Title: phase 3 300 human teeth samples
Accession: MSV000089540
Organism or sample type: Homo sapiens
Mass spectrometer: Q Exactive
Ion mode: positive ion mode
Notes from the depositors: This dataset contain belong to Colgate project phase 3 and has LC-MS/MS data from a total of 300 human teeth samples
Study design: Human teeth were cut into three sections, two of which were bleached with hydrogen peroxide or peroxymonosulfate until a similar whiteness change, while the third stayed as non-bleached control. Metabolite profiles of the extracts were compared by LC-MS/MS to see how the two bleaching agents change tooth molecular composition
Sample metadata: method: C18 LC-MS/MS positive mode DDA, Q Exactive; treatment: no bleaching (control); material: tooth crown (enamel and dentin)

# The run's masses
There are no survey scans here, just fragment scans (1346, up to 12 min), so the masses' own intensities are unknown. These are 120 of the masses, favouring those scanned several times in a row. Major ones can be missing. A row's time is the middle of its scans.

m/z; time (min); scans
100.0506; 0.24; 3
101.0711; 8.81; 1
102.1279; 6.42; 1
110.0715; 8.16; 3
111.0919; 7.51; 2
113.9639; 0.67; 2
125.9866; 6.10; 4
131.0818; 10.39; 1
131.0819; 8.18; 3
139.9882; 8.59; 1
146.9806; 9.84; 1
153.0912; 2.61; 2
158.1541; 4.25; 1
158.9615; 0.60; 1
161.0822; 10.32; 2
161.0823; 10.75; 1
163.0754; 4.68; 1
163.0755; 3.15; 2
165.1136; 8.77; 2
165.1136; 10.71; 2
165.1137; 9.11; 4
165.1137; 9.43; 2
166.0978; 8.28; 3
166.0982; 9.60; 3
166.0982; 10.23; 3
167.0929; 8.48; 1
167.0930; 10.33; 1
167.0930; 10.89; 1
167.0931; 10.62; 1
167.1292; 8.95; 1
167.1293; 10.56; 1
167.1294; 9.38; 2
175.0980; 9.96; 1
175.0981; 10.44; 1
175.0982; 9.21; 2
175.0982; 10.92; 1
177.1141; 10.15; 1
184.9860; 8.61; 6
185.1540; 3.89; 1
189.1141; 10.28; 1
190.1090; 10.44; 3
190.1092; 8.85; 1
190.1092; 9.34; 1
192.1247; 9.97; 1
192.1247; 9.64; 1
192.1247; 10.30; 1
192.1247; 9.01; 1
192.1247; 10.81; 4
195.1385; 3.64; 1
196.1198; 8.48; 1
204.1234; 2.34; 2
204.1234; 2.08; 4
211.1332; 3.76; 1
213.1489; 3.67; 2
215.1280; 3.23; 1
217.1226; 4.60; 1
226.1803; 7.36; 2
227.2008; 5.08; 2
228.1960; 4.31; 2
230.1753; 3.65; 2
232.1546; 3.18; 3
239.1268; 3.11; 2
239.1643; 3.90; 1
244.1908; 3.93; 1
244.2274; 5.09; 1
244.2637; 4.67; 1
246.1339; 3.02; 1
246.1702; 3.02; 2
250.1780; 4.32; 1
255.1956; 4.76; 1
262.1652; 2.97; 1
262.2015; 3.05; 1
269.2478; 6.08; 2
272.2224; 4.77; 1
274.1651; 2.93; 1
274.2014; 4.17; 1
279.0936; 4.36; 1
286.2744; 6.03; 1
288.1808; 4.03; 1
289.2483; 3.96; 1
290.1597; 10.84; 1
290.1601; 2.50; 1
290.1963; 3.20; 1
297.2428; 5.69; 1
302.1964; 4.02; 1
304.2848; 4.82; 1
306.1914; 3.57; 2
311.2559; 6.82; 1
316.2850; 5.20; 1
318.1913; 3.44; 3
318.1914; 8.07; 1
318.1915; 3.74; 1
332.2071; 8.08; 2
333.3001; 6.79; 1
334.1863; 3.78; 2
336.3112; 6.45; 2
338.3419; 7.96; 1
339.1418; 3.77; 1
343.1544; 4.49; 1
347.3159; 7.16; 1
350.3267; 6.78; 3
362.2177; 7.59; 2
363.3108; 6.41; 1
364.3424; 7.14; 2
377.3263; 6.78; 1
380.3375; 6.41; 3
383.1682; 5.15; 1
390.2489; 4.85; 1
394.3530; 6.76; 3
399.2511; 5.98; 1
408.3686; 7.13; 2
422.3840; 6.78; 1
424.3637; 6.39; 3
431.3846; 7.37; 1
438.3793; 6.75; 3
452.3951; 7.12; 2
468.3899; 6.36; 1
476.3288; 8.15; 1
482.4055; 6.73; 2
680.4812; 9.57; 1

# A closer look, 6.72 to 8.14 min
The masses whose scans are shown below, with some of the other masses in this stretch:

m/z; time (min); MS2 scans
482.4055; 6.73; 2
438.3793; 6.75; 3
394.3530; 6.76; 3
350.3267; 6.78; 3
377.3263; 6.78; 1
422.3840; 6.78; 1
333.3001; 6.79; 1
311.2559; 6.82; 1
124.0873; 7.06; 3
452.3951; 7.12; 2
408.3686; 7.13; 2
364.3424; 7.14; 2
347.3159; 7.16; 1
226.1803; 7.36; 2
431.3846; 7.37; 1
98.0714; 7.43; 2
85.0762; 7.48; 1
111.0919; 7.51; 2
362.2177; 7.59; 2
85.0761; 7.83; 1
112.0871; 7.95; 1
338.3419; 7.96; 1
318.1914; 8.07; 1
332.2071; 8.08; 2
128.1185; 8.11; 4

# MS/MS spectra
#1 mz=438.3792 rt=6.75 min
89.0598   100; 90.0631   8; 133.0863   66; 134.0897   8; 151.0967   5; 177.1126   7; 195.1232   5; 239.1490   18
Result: Ion C23H52NO6+, likely [M+NH4]+ of C23H48O6; structure open. Class: Organooxygen compounds.
Fragment ions: 239.1490 C10H23O6+; 195.1232 C8H19O5+; 151.0967 C6H15O4+
Structure candidates for C23H48O6 [M+NH4]+, most likely first: 13% 2-[2-[2-[2-(2-tridecoxyethoxy)ethoxy]ethoxy]ethoxy]ethanol, CCCCCCCCCCCCCOCCOCCOCCOCCOCCO; 8% CCCCCCCCCCCC(C)OCCOCCOCCOCCOCCO (in silico); 3% CCCCCCCC(CCCCC)OCCOCCOCCOCCOCCO; 76% not listed

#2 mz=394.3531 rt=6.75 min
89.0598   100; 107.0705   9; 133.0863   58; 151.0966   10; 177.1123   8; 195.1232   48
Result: Ion C21H48NO5+, likely [M+NH4]+ of C21H44O5; structure open. Class: Organooxygen compounds.
Fragment ions: 195.1232 C8H19O5+; 151.0966 C6H15O4+; 107.0705 C4H11O3+
Structure candidates for C21H44O5 [M+NH4]+, most likely first: 13% 2-[2-[2-(2-tridecoxyethoxy)ethoxy]ethoxy]ethanol, CCCCCCCCCCCCCOCCOCCOCCOCCO; 6% 2-[2-[2-(2-tridecan-7-yloxyethoxy)ethoxy]ethoxy]ethanol, CCCCCCC(CCCCCC)OCCOCCOCCOCCO; 4% CCCCCCCCCCCC(C)OCCOCCOCCOCCO (in silico); 77% not listed

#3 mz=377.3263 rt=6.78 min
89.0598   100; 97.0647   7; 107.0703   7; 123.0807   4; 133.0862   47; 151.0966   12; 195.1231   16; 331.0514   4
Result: Appears at about the same time as scan 2, and together they fit one molecule, C21H44O5, as [M+NH4]+ there and [M+H]+ here. [M+H]+ of C21H44O5; a weak lead is 2-[2-[2-(2-tridecoxyethoxy)ethoxy]ethoxy]ethanol, CCCCCCCCCCCCCOCCOCCOCCOCCO or something close to it. Class: Organooxygen compounds.
Fragment ions: 195.1231 C8H19O5+; 151.0966 C6H15O4+; 123.0807 C8H11O+; 107.0703 C4H11O3+; 97.0647 C6H9O+
Structure candidates for C21H44O5 [M+H]+, most likely first: 42% 2-[2-[2-(2-tridecoxyethoxy)ethoxy]ethoxy]ethanol, CCCCCCCCCCCCCOCCOCCOCCOCCO; 58% not listed

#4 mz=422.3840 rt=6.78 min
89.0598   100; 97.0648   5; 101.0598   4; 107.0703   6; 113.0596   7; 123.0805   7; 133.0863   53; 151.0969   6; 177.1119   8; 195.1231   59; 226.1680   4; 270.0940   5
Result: Ion C23H52NO5+, likely [M+NH4]+ of C23H48O5; structure open.
Fragment ions: 195.1231 C8H19O5+; 151.0969 C6H15O4+; 123.0805 C8H11O+; 113.0596 C6H9O2+; 107.0703 C4H11O3+; 101.0598 C5H9O2+; 97.0648 C6H9O+
Structure candidates for C23H48O5 [M+NH4]+, most likely first: 48% 2-[2-[2-(2-pentadecoxyethoxy)ethoxy]ethoxy]ethanol, CCCCCCCCCCCCCCCOCCOCCOCCOCCO; 52% not listed

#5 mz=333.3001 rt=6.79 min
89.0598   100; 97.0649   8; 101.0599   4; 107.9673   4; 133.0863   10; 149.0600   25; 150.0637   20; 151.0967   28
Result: [M+H]+ of C19H40O4; a weak lead is 2-[2-(2-tridecoxyethoxy)ethoxy]ethanol, CCCCCCCCCCCCCOCCOCCOCCO or something close to it. Class: Organooxygen compounds.
Fragment ions: 151.0967 C6H15O4+; 101.0599 C5H9O2+; 97.0649 C6H9O+

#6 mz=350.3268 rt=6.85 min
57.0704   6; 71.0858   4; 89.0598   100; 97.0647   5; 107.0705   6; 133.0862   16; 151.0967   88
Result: Elutes with scan 5, and the two masses fit one molecule, C19H40O4, as [M+H]+ there and [M+NH4]+ here. So this ion is probably C19H44NO4+.
Fragment ions: 151.0967 C6H15O4+; 107.0705 C4H11O3+; 97.0647 C6H9O+; 71.0858 C5H11+; 57.0704 C4H9+
Structure candidates for C19H40O4 [M+NH4]+, most likely first: 50% 2-[2-(2-tridecoxyethoxy)ethoxy]ethanol, CCCCCCCCCCCCCOCCOCCOCCO; 9% 2-[2-(2-tridecan-2-yloxyethoxy)ethoxy]ethanol, CCCCCCCCCCCC(C)OCCOCCOCCO; 41% not listed

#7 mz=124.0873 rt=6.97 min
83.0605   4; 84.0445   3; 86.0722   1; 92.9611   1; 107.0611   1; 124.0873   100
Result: The ion is C6H10N3+.
Fragment ions: 124.0873 precursor; 107.0611 C6H7N2+ (loss of NH3); 86.0722 C3H8N3+ (loss of C3H2); 83.0605 C4H7N2+ (loss of C2H3N)

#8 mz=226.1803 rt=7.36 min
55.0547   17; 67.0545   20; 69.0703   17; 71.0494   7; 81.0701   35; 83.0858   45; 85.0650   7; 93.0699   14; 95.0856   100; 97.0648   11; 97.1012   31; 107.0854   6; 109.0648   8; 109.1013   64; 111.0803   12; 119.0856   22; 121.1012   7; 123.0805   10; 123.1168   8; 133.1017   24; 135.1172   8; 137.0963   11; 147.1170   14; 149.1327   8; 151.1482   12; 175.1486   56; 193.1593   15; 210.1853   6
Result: Tentative composition C13H24NO2+.
Fragment ions: 151.1482 C11H19+ (loss of C2H5NO2); 149.1327 C11H17+ (loss of C2H7NO2); 147.1170 C11H15+; 137.0963 C9H13O+ (loss of C4H11NO); 135.1172 C10H15+ (loss of C3H9NO2); 133.1017 C10H13+; 123.1168 C9H15+; 123.0805 C8H11O+; 121.1012 C9H13+; 119.0856 C9H11+; 111.0803 C7H11O+; 109.1013 C8H13+; 109.0648 C7H9O+; 107.0854 C8H11+; 97.1012 C7H13+; 97.0648 C6H9O+; 95.0856 C7H11+; 93.0699 C7H9+; 85.0650 C5H9O+; 83.0858 C6H11+; 81.0701 C6H9+; 71.0494 C4H7O+; 69.0703 C5H9+; 67.0545 C5H7+; 55.0547 C4H7+

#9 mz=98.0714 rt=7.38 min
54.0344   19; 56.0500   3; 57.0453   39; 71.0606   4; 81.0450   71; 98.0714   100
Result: The ion is C4H8N3+.
Fragment ions: 98.0714 precursor; 81.0450 C4H5N2+ (loss of NH3); 71.0606 C3H7N2+ (loss of HCN); 57.0453 C2H5N2+ (loss of C2H3N); 56.0500 C3H6N+ (loss of CH2N2); 54.0344 C3H4N+ (loss of CH4N2)

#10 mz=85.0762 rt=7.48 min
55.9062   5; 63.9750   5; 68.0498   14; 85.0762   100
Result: Ion C4H9N2+, likely [M+H]+ of C4H8N2; structure open.
Fragment ions: 85.0762 precursor; 68.0498 C4H6N+ (loss of NH3)

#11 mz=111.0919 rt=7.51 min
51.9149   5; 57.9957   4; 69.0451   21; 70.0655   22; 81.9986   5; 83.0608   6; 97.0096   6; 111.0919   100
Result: The ion is C6H11N2+.
Fragment ions: 111.0919 precursor; 83.0608 C4H7N2+ (loss of C2H4); 70.0655 C4H8N+ (loss of C2H3N); 69.0451 C3H5N2+ (loss of C3H6)

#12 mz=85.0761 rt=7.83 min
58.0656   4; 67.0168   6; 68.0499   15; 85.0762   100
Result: The ion is C4H9N2+.
Fragment ions: 85.0762 precursor; 68.0499 C4H6N+ (loss of NH3); 58.0656 C3H8N+ (loss of HCN)
Structure candidates for C4H8N2 [M+H]+, most likely first: 6% 4-aminobutanenitrile, N#CCCCN; 4% 2-methylpropane-1,3-diimine, CC(C=N)C=N; 90% not listed

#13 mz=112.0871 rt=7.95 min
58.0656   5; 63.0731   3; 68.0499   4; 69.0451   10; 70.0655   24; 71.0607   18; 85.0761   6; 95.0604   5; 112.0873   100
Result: The ion is C5H10N3+.
Fragment ions: 112.0873 precursor; 95.0604 C5H7N2+ (loss of NH3); 85.0761 C4H9N2+ (loss of HCN); 71.0607 C3H7N2+ (loss of C2H3N); 70.0655 C4H8N+ (loss of CH2N2); 69.0451 C3H5N2+ (loss of C2H5N); 68.0499 C4H6N+ (loss of CH4N2); 58.0656 C3H8N+ (loss of C2H2N2)

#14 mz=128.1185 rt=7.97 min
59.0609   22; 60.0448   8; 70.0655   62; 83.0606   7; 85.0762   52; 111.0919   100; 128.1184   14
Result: The ion is C6H14N3+.
Fragment ions: 128.1184 precursor; 111.0919 C6H11N2+ (loss of NH3); 85.0762 C4H9N2+ (loss of C2H5N); 83.0606 C4H7N2+ (loss of C2H7N); 70.0655 C4H8N+ (loss of C2H6N2); 59.0609 C2H7N2+ (loss of C4H7N)
Structure candidates for C6H13N3 [M+H]+, most likely first: 10% 2-(2-methyl-4,5-dihydroimidazol-1-yl)ethanamine, CC1=NCCN1CCN; 90% not listed

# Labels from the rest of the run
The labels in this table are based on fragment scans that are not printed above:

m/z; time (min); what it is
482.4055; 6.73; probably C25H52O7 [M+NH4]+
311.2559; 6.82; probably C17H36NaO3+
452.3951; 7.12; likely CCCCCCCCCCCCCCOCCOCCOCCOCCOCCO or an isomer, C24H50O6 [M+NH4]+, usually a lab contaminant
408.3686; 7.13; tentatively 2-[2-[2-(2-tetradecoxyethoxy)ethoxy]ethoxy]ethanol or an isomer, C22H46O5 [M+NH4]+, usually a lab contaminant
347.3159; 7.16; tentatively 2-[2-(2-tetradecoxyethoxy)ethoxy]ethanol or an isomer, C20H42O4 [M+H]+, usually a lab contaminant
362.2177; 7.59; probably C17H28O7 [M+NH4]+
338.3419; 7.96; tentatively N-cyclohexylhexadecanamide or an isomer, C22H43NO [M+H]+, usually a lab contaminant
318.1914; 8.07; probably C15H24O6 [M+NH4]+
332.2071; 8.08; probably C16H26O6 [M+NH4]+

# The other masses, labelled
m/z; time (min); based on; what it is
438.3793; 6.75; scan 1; probably C23H48O6 [M+NH4]+
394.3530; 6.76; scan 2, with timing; probably [M+NH4]+ of the molecule that gives 377.3263 (C21H44O5), usually a lab contaminant
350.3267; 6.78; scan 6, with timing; probably [M+NH4]+ of the molecule that gives 333.3001 (tentatively 2-[2-(2-tridecoxyethoxy)ethoxy]ethanol or an isomer), usually a lab contaminant
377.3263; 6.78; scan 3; tentatively 2-[2-[2-(2-tridecoxyethoxy)ethoxy]ethoxy]ethanol or an isomer, C21H44O5 [M+H]+, usually a lab contaminant
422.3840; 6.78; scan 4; probably C23H48O5 [M+NH4]+
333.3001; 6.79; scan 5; tentatively 2-[2-(2-tridecoxyethoxy)ethoxy]ethanol or an isomer, C19H40O4 [M+H]+, usually a lab contaminant
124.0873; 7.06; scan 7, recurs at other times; C6H10N3+ (perhaps background, or a peak's tail)
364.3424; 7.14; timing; probably [M+NH4]+ of the molecule that gives 347.3159 (tentatively 2-[2-(2-tetradecoxyethoxy)ethoxy]ethanol or an isomer), usually a lab contaminant
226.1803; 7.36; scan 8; tentatively C13H24NO2+
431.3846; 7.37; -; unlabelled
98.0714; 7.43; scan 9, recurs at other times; C4H8N3+ (perhaps background, or a peak's tail)
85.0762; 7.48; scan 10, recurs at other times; probably C4H8N2 [M+H]+ (perhaps background, or a peak's tail)
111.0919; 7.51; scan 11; C6H11N2+
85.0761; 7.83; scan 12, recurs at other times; C4H9N2+ (perhaps background, or a peak's tail)
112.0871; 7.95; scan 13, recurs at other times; C5H10N3+ (perhaps background, or a peak's tail)
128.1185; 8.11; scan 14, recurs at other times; C6H14N3+ (perhaps background, or a peak's tail)

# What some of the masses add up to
- At 6.78 min, 2 masses probably come from one molecule, tentatively 2-[2-[2-(2-tridecoxyethoxy)ethoxy]ethoxy]ethanol or an isomer (C21H44O5), usually a lab contaminant: 377.3263 [M+H]+ and 394.3530 [M+NH4]+.
- At 6.79 min, 2 masses probably come from one molecule, tentatively 2-[2-(2-tridecoxyethoxy)ethoxy]ethanol or an isomer (C19H40O4), usually a lab contaminant: 333.3001 [M+H]+ and 350.3267 [M+NH4]+.
- At 7.16 min, 2 masses probably come from one molecule, tentatively 2-[2-(2-tetradecoxyethoxy)ethoxy]ethanol or an isomer (C20H42O4), usually a lab contaminant: 347.3159 [M+H]+ and 364.3424 [M+NH4]+.